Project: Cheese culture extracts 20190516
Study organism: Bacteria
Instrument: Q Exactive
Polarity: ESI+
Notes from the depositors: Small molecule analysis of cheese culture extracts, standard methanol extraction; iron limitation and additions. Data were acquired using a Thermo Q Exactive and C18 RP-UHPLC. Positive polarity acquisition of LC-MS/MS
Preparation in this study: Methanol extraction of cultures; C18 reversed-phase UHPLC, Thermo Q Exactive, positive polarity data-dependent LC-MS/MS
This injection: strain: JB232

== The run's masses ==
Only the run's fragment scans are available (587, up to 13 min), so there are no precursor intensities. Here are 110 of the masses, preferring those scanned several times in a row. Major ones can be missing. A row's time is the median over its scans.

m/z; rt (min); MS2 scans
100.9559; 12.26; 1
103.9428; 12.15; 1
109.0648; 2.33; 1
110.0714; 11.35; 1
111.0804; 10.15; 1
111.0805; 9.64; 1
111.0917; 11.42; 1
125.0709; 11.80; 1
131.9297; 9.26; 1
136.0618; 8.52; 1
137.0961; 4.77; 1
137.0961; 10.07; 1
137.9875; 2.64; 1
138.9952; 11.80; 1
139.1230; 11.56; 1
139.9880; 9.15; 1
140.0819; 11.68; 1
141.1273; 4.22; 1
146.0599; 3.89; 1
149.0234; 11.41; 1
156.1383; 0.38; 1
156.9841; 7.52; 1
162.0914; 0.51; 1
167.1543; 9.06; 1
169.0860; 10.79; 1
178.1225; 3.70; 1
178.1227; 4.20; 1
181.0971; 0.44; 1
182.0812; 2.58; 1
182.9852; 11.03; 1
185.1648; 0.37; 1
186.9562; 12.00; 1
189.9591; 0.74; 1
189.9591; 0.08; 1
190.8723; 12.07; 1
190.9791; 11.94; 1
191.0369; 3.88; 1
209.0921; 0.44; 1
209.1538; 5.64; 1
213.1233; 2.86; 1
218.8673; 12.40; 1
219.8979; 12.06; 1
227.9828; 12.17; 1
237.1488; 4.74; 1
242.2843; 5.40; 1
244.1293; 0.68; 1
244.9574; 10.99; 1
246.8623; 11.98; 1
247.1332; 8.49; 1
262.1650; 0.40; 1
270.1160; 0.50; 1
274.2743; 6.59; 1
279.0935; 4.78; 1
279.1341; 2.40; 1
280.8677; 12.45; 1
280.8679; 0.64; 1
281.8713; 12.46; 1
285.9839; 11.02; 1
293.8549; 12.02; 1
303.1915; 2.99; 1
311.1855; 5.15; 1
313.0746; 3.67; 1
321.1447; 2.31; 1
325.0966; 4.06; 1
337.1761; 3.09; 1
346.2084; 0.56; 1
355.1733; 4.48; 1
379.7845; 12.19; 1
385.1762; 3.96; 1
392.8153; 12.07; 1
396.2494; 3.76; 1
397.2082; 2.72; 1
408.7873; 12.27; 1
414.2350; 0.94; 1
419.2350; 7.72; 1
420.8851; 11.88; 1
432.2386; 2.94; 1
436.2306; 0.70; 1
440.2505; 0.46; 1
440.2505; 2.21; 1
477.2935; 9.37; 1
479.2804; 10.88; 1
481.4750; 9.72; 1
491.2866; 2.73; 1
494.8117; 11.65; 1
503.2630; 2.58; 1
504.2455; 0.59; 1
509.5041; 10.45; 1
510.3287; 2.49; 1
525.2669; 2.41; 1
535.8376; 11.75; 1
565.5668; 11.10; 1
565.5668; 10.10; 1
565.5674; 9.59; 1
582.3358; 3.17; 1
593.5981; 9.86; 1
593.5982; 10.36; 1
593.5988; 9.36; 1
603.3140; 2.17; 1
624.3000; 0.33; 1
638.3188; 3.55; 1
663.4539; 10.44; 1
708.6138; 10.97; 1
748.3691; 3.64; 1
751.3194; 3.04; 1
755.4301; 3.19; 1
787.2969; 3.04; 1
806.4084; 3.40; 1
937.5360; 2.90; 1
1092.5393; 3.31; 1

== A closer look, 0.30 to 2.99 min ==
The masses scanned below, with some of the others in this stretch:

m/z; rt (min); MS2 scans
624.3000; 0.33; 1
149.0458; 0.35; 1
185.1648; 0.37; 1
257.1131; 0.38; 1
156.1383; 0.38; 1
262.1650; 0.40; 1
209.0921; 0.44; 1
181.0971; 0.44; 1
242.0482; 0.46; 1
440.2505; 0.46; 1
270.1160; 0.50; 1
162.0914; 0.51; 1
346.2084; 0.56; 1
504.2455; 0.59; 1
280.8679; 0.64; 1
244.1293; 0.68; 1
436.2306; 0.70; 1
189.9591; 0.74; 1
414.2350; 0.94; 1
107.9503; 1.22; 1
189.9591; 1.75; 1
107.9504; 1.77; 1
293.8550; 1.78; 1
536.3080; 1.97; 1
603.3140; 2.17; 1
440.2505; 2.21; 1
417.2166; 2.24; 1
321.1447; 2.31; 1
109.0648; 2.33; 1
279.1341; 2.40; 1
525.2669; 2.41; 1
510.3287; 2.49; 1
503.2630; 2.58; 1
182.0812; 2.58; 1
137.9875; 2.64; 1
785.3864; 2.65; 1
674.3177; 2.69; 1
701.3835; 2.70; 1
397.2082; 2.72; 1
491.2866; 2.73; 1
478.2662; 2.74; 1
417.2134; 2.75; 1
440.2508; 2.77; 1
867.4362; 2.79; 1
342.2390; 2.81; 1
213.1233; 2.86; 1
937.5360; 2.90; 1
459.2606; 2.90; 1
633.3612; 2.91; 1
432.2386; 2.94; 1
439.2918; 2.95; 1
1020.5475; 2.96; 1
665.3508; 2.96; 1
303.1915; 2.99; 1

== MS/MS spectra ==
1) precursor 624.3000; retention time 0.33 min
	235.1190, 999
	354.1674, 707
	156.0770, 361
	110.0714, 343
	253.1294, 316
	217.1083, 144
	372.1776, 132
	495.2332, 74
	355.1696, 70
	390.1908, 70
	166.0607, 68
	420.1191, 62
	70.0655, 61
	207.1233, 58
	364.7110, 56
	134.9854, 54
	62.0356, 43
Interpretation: Fragments with one fitting formula: 156.0770 C6H10N3O2+, 110.0714 C5H8N3+, 70.0655 C4H8N+.

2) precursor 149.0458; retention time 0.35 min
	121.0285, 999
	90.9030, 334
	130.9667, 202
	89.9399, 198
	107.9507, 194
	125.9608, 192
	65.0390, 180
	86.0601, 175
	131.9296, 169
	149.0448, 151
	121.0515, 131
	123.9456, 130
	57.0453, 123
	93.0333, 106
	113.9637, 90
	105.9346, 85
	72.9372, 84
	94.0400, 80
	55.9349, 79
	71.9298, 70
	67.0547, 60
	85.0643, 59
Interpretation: Ion formula probably C6H5N4O+. This ion alone may not settle the call.

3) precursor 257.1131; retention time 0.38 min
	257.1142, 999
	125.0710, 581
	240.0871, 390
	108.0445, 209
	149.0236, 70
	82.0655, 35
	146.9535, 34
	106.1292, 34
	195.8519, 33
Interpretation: Tentatively 1-(beta-Ribofuranosyl)-1,4-dihydronicotinamide, NC(=O)C1=CN(C2OC(CO)C(O)C2O)C=CC1 (C11H16N2O5, [M+H]+).
Peaks:
- 257.1142 C11H17N2O5+ (precursor)
- 240.0871 C11H14NO5+
- 149.0236 C8H5O3+
- 125.0710 C6H9N2O+
- 108.0445 C6H6NO+
- 82.0655 C5H8N+
Candidates for C11H16N2O5 [M+H]+, with the chance of each:
- 1-(beta-Ribofuranosyl)-1,4-dihydronicotinamide, NC(=O)C1=CN(C2OC(CO)C(O)C2O)C=CC1: 58%
- NC(=O)C1=CN(C2(O)COC(CO)C2O)C=CC1: 3%
- none of these: 39%

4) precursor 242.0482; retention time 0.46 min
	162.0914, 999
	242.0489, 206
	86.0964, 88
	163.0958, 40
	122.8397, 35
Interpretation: Ion formula probably C10H12NO4S+.
Peaks:
- 242.0489 C10H12NO4S+ (precursor)
- 162.0914 C10H12NO+

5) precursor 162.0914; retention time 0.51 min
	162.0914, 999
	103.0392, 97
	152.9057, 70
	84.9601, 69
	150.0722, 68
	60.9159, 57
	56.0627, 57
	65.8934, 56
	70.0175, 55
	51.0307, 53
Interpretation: Ion formula probably C10H12NO+.

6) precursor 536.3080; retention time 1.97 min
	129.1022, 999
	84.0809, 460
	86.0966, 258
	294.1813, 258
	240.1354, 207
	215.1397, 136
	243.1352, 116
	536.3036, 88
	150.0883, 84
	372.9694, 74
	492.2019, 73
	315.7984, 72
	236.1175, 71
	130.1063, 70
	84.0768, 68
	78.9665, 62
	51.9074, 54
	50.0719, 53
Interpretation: Ion C26H42N5O7+, likely [M+H]+ of C26H41N5O7; structure open. A better scan would help confirm this.
Peaks:
- 536.3036 C26H42N5O7+ (precursor)
- 294.1813 C15H24N3O3+
- 243.1352 C11H19N2O4+
- 240.1354 C11H18N3O3+
- 215.1397 C10H19N2O3+
- 150.0883 C4H12N3O3+
- 129.1022 C6H13N2O+
- 86.0966 C5H12N+
- 84.0809 C5H10N+
Candidates for C26H41N5O7 [M+H]+, with the chance of each:
- CCC(C)C(N)C(=O)NC(CCC(=O)O)C(=O)NC(CCCCN)C(=O)NC(Cc1ccccc1)C(=O)O (in silico): 18%
- none of these: 82%

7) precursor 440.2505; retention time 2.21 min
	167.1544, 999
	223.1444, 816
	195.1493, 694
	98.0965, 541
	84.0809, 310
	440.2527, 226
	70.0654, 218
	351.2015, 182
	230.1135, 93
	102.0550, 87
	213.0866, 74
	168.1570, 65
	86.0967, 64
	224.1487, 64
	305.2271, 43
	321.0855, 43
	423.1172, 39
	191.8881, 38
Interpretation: Ion formula probably C20H34N5O6+. This ion alone may not settle the call.
Peaks:
- 440.2527 C20H34N5O6+ (precursor)
- 230.1135 C9H16N3O4+
- 223.1444 C12H19N2O2+
- 213.0866 C9H13N2O4+
- 195.1493 C11H19N2O+
- 167.1544 C10H19N2+
- 102.0550 C4H8NO2+
- 98.0965 C6H12N+
- 86.0967 C5H12N+
- 84.0809 C5H10N+
- 70.0654 C4H8N+

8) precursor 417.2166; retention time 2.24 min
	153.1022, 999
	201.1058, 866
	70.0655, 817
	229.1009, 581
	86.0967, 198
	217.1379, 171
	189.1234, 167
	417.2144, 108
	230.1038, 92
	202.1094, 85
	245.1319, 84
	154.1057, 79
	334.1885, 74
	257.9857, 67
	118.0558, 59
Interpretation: Ion C18H33N4O5S+, likely [M+H]+ of C18H32N4O5S; structure open. Class: Polypeptides.
Peaks:
- 417.2144 C18H33N4O5S+ (precursor)
- 245.1319 C11H21N2O2S+
- 217.1379 C10H21N2OS+
- 201.1058 C9H17N2OS+
- 189.1234 C8H17N2O3+
- 153.1022 C8H13N2O+
- 86.0967 C5H12N+
- 70.0655 C4H8N+
Candidates for C18H32N4O5S [M+H]+, with the chance of each:
- CSCCC(NC(=O)C1CCCN1)C(=O)NC(CC(C)C)C(=O)NCC(=O)O (in silico): 12%
- none of these: 88%

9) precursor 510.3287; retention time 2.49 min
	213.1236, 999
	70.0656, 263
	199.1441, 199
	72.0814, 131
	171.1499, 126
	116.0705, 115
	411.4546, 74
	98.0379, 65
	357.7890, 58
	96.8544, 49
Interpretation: [M+H]+ of C25H43N5O6; a weak lead is CC(C)C(N)C(=O)NC(C(=O)NC(C(=O)N1CCCC1C(=O)N1CCCC1C(=O)O)C(C)C)C(C)C or something close to it. Class: Polypeptides.
Peaks:
- 213.1236 C10H17N2O3+
- 199.1441 C10H19N2O2+
- 171.1499 C9H19N2O+
- 116.0705 C5H10NO2+
- 72.0814 C4H10N+
- 70.0656 C4H8N+

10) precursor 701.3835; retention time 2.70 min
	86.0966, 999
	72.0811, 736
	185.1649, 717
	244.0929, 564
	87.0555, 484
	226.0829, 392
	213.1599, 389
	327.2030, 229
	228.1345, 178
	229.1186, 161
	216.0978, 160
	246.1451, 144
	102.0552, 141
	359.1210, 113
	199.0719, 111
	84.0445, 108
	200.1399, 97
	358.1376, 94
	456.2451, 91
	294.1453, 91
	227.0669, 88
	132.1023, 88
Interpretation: Ion C30H53N8O11+, likely [M+H]+ of C30H52N8O11; structure open. Class: Carboxylic acids and derivatives.
Peaks:
- 327.2030 C15H27N4O4+
- 294.1453 C14H20N3O4+
- 246.1451 C10H20N3O4+
- 244.0929 C9H14N3O5+
- 229.1186 C10H17N2O4+
- 228.1345 C10H18N3O3+
- 216.0978 C8H14N3O4+
- 213.1599 C11H21N2O2+
- 200.1399 C9H18N3O2+
- 199.0719 C8H11N2O4+
- 185.1649 C10H21N2O+
- 132.1023 C6H14NO2+
- 102.0552 C4H8NO2+
- 87.0555 C3H7N2O+
- 86.0966 C5H12N+
- 84.0445 C4H6NO+
- 72.0811 C4H10N+

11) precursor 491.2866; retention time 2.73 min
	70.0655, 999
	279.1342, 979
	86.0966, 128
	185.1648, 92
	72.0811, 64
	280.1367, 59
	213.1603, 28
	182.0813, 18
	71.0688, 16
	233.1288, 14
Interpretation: Ion C25H39N4O6+, likely [M+H]+ of C25H38N4O6; structure open.
Peaks:
- 279.1342 C14H19N2O4+
- 185.1648 C10H21N2O+
- 86.0966 C5H12N+
- 72.0811 C4H10N+
- 70.0655 C4H8N+
Candidates for C25H38N4O6 [M+H]+, with the chance of each:
- CCC(C)C(N)C(=O)NC(C(=O)N1CCCC1C(=O)NC(Cc1ccc(O)cc1)C(=O)O)C(C)C (in silico): 8%
- CCC(C)C(NC(=O)C(N)C(C)C)C(=O)N1CCCC1C(=O)NC(Cc1ccc(O)cc1)C(=O)O (in silico): 3%
- none of these: 89%

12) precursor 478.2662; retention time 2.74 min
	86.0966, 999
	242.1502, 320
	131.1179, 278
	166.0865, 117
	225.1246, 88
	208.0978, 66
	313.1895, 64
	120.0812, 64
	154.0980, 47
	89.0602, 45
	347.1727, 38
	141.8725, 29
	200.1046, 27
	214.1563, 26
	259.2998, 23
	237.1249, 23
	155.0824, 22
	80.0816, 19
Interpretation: Ion C23H36N5O6+, likely [M+H]+ of C23H35N5O6; structure open.
Peaks:
- 242.1502 C11H20N3O3+
- 225.1246 C11H17N2O3+
- 208.0978 C11H14NO3+
- 166.0865 C9H12NO2+
- 154.0980 C7H12N3O+
- 131.1179 C6H15N2O+
- 120.0812 C8H10N+
- 86.0966 C5H12N+
Candidates for C23H35N5O6 [M+H]+, with the chance of each:
- CCC(C)C(N)C(=O)NC(CCC(N)=O)C(=O)NC(C)C(=O)NC(Cc1ccccc1)C(=O)O (in silico): 21%
- none of these: 79%

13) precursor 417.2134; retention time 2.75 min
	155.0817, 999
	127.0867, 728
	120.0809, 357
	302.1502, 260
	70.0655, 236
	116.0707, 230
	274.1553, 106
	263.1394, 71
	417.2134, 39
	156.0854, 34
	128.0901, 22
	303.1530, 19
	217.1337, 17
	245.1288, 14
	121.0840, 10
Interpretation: Ion C21H29N4O5+, likely [M+H]+ of C21H28N4O5; structure open. Class: Polypeptides.
Peaks:
- 417.2134 C21H29N4O5+ (precursor)
- 302.1502 C16H20N3O3+
- 274.1553 C15H20N3O2+
- 263.1394 C14H19N2O3+
- 155.0817 C7H11N2O2+
- 127.0867 C6H11N2O+
- 120.0809 C8H10N+
- 116.0707 C5H10NO2+
- 70.0655 C4H8N+
Candidates for C21H28N4O5 [M+H]+, with the chance of each:
- NCC(=O)N1CCCC1C(=O)NC(Cc1ccccc1)C(=O)N1CCCC1C(=O)O (in silico): 21%
- none of these: 79%

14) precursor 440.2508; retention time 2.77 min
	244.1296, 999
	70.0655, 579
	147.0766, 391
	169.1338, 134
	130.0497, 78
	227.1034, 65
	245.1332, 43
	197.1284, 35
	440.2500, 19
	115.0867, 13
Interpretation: Ion C20H34N5O6+, likely [M+H]+ of C20H33N5O6; structure open. Class: Polypeptides.
Peaks:
- 440.2500 C20H34N5O6+ (precursor)
- 244.1296 C10H18N3O4+
- 227.1034 C10H15N2O4+
- 169.1338 C9H17N2O+
- 147.0766 C5H11N2O3+
- 130.0497 C5H8NO3+
- 70.0655 C4H8N+
Candidates for C20H33N5O6 [M+H]+, with the chance of each:
- CC(C)C(NC(=O)C1CCCN1)C(=O)N1CCCC1C(=O)NC(CCC(N)=O)C(=O)O (in silico): 22%
- none of these: 78%

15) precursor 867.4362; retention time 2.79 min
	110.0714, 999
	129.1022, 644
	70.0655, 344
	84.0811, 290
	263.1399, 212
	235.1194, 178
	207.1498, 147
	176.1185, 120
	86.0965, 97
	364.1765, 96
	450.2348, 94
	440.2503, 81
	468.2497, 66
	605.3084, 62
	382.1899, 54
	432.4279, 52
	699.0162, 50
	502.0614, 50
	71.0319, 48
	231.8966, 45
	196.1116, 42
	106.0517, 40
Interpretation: Ion C41H59N10O11+, likely [M+H]+ of C41H58N10O11; structure open.
Peaks:
- 468.2497 C26H34N3O5+
- 263.1399 C14H19N2O3+
- 235.1194 C11H15N4O2+
- 207.1498 C12H19N2O+
- 196.1116 C14H14N+
- 176.1185 C10H14N3+
- 129.1022 C6H13N2O+
- 110.0714 C5H8N3+
- 86.0965 C5H12N+
- 84.0811 C5H10N+
- 70.0655 C4H8N+

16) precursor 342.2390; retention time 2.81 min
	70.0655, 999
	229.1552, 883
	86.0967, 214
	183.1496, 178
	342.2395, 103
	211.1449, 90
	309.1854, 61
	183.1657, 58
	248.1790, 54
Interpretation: Level 2: diprotin A | C17H31N3O4 | [M+H]+ | CCC(C)C(N)C(=O)N1CCCC1C(=O)NC(C(=O)O)C(C)CC Stereochemistry is not determined. Belongs to Carboxylic acids and derivatives.
Peaks:
- 342.2395 C17H32N3O4+ (precursor)
- 229.1552 C11H21N2O3+
- 211.1449 C11H19N2O2+
- 183.1496 C10H19N2O+
- 86.0967 C5H12N+
- 70.0655 C4H8N+

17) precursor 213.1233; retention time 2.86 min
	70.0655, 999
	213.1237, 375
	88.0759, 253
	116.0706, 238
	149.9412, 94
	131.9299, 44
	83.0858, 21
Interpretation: Ion C10H17N2O3+, likely [M+H]+ of C10H16N2O3; structure open. Class: Carboxylic acids and derivatives.
Peaks:
- 213.1237 C10H17N2O3+ (precursor)
- 116.0706 C5H10NO2+
- 88.0759 C4H10NO+
- 70.0655 C4H8N+
Candidates for C10H16N2O3 [M+H]+, with the chance of each:
- Pro-Pro, O=C(O)C1CCCN1C(=O)C1CCCN1: 36%
- none of these: 64%

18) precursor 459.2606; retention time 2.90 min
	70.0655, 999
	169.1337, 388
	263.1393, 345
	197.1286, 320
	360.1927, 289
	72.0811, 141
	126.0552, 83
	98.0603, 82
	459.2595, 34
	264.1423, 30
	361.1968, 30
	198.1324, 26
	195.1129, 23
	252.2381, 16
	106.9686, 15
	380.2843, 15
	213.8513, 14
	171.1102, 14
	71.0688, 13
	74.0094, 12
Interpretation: Ion C24H35N4O5+, likely [M+H]+ of C24H34N4O5; structure open. Class: Polypeptides.
Peaks:
- 459.2595 C24H35N4O5+ (precursor)
- 360.1927 C19H26N3O4+
- 263.1393 C14H19N2O3+
- 197.1286 C10H17N2O2+
- 169.1337 C9H17N2O+
- 126.0552 C6H8NO2+
- 98.0603 C5H8NO+
- 72.0811 C4H10N+
- 70.0655 C4H8N+
Candidates for C24H34N4O5 [M+H]+, with the chance of each:
- CC(C)C(N)C(=O)N1CCCC1C(=O)N1CCCC1C(=O)NC(Cc1ccccc1)C(=O)O (in silico): 22%
- none of these: 78%

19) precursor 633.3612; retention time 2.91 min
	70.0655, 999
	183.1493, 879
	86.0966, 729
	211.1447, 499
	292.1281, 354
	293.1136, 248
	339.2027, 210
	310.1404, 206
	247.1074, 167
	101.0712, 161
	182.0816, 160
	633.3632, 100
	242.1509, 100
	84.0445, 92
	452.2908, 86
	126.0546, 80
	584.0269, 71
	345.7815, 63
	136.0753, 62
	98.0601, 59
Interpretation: [M+H]+ of C31H48N6O8; a weak lead is CCC(C)C(N)C(=O)N1CCCC1C(=O)NC(C(=O)NC(CCC(N)=O)C(=O)NC(Cc1ccc(O)cc1)C(=O)O)C(C)CC or something close to it. Class: Polypeptides.
Peaks:
- 633.3632 C31H49N6O8+ (precursor)
- 452.2908 C27H38N3O3+
- 310.1404 C14H20N3O5+
- 293.1136 C14H17N2O5+
- 292.1281 C12H16N6O3+•
- 247.1074 C13H15N2O3+
- 242.1509 C11H20N3O3+
- 211.1447 C11H19N2O2+
- 183.1493 C10H19N2O+
- 182.0816 C9H12NO3+
- 136.0753 C8H10NO+
- 126.0546 C6H8NO2+
- 101.0712 C4H9N2O+
- 98.0601 C5H8NO+
- 86.0966 C5H12N+
- 84.0445 C4H6NO+
- 70.0655 C4H8N+

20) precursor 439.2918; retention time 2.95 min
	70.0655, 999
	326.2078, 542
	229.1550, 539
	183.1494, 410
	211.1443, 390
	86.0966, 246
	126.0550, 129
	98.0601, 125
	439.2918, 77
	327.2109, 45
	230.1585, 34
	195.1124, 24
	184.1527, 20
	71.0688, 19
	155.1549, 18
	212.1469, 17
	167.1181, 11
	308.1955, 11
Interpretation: Ion C22H39N4O5+, likely [M+H]+ of C22H38N4O5; structure open. Class: Polypeptides.
Peaks:
- 439.2918 C22H39N4O5+ (precursor)
- 326.2078 C16H28N3O4+
- 229.1550 C11H21N2O3+
- 211.1443 C11H19N2O2+
- 183.1494 C10H19N2O+
- 126.0550 C6H8NO2+
- 98.0601 C5H8NO+
- 86.0966 C5H12N+
- 70.0655 C4H8N+
Candidates for C22H38N4O5 [M+H]+, with the chance of each:
- CC(C)CC(N)C(=O)N1CCCC1C(=O)N1CCCC1C(=O)NC(CC(C)C)C(=O)O: 4%
- CCC(C)C(NC(=O)C1CCCN1C(=O)C1CCCN1C(=O)C(N)CC(C)C)C(=O)O (in silico): 4%
- CCC(C)C(N)C(=O)N1CCCC1C(=O)N1CCCC1C(=O)NC(C(=O)O)C(C)CC (in silico): 3%
- CCC(C)C(N)C(=O)N1CCCC1C(=O)N1CCCC1C(=O)NC(CC(C)C)C(=O)O (in silico): 3%
- none of these: 86%

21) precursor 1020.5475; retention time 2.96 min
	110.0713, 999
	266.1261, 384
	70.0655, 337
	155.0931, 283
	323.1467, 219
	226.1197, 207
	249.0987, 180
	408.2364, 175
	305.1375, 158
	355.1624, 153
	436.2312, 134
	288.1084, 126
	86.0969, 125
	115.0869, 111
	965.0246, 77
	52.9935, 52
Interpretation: Ion C45H74N13O14+, likely [M+H]+ of C45H73N13O14; structure open.
Peaks:
- 436.2312 C19H30N7O5+
- 408.2364 C18H30N7O4+
- 323.1467 C13H19N6O4+
- 305.1375 C15H19N3O4+•
- 288.1084 C12H18NO7+
- 266.1261 C13H18N2O4+•
- 249.0987 C11H13N4O3+
- 226.1197 C10H16N3O3+
- 155.0931 C6H11N4O+
- 115.0869 C5H11N2O+
- 110.0713 C5H8N3+
- 86.0969 C5H12N+
- 70.0655 C4H8N+

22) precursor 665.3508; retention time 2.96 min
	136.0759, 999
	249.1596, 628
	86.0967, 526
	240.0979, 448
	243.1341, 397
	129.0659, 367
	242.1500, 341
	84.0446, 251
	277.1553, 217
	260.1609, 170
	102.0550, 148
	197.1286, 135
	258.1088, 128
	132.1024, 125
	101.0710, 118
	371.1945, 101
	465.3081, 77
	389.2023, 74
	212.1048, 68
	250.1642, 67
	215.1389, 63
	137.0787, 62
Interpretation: Ion C31H49N6O10+, likely [M+H]+ of C31H48N6O10; structure open. Class: Carboxylic acids and derivatives.
Peaks:
- 465.3081 C24H41N4O5+
- 371.1945 C18H29NO7+•
- 277.1553 C15H21N2O3+
- 260.1609 C11H22N3O4+
- 258.1088 C10H16N3O5+
- 249.1596 C14H21N2O2+
- 243.1341 C11H19N2O4+
- 242.1500 C11H20N3O3+
- 240.0979 C10H14N3O4+
- 215.1389 C10H19N2O3+
- 197.1286 C10H17N2O2+
- 136.0759 C8H10NO+
- 132.1024 C6H14NO2+
- 129.0659 C5H9N2O2+
- 102.0550 C4H8NO2+
- 101.0710 C4H9N2O+
- 86.0967 C5H12N+
- 84.0446 C4H6NO+

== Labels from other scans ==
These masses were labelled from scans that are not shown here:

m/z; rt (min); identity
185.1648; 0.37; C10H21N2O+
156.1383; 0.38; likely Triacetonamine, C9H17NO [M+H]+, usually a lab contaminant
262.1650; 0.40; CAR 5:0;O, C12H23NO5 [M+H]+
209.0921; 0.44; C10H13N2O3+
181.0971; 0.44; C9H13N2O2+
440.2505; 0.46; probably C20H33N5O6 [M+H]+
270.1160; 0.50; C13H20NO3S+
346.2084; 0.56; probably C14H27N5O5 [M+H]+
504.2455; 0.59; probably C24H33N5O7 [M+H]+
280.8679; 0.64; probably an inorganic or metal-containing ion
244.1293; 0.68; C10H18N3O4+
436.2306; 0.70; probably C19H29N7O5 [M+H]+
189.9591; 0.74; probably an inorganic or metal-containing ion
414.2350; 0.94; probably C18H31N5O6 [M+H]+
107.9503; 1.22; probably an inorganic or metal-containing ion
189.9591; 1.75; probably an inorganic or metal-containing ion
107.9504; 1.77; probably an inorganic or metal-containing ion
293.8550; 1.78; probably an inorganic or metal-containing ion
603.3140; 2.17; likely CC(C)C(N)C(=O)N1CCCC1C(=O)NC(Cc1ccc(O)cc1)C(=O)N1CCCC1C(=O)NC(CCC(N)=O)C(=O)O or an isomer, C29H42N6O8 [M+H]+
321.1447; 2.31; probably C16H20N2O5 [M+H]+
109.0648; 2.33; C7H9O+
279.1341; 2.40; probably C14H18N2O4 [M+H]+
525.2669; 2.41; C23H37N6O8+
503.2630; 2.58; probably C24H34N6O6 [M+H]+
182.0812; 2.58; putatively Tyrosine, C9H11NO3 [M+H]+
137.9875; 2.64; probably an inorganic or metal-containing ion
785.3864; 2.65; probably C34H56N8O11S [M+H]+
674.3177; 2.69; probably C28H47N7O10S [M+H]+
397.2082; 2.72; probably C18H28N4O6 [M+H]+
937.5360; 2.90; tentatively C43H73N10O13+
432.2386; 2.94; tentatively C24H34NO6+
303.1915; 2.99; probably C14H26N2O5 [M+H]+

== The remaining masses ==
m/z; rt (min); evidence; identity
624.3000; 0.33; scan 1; no label
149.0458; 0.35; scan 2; tentatively C6H5N4O+
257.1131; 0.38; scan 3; tentatively 1-(beta-Ribofuranosyl)-1,4-dihydronicotinamide, C11H16N2O5 [M+H]+
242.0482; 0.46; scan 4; tentatively C10H12NO4S+
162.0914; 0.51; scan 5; tentatively C10H12NO+
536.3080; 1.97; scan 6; probably C26H41N5O7 [M+H]+
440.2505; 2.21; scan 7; tentatively C20H34N5O6+
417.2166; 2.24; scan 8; probably C18H32N4O5S [M+H]+
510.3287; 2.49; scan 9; tentatively CC(C)C(N)C(=O)NC(C(=O)NC(C(=O)N1CCCC1C(=O)N1CCCC1C(=O)O)C(C)C)C(C)C or an isomer, C25H43N5O6 [M+H]+
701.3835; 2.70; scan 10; probably C30H52N8O11 [M+H]+
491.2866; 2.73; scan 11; probably C25H38N4O6 [M+H]+
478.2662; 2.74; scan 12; probably C23H35N5O6 [M+H]+
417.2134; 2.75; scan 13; probably C21H28N4O5 [M+H]+
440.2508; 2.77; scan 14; probably C20H33N5O6 [M+H]+
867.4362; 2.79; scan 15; probably C41H58N10O11 [M+H]+
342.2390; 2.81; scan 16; putatively diprotin A or an isomer, C17H31N3O4 [M+H]+
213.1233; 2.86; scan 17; probably C10H16N2O3 [M+H]+
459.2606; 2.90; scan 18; probably C24H34N4O5 [M+H]+
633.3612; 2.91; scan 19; tentatively CCC(C)C(N)C(=O)N1CCCC1C(=O)NC(C(=O)NC(CCC(N)=O)C(=O)NC(Cc1ccc(O)cc1)C(=O)O)C(C)CC or an isomer, C31H48N6O8 [M+H]+
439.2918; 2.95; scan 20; probably C22H38N4O5 [M+H]+
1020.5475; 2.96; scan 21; probably C45H73N13O14 [M+H]+
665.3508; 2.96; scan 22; probably C31H48N6O10 [M+H]+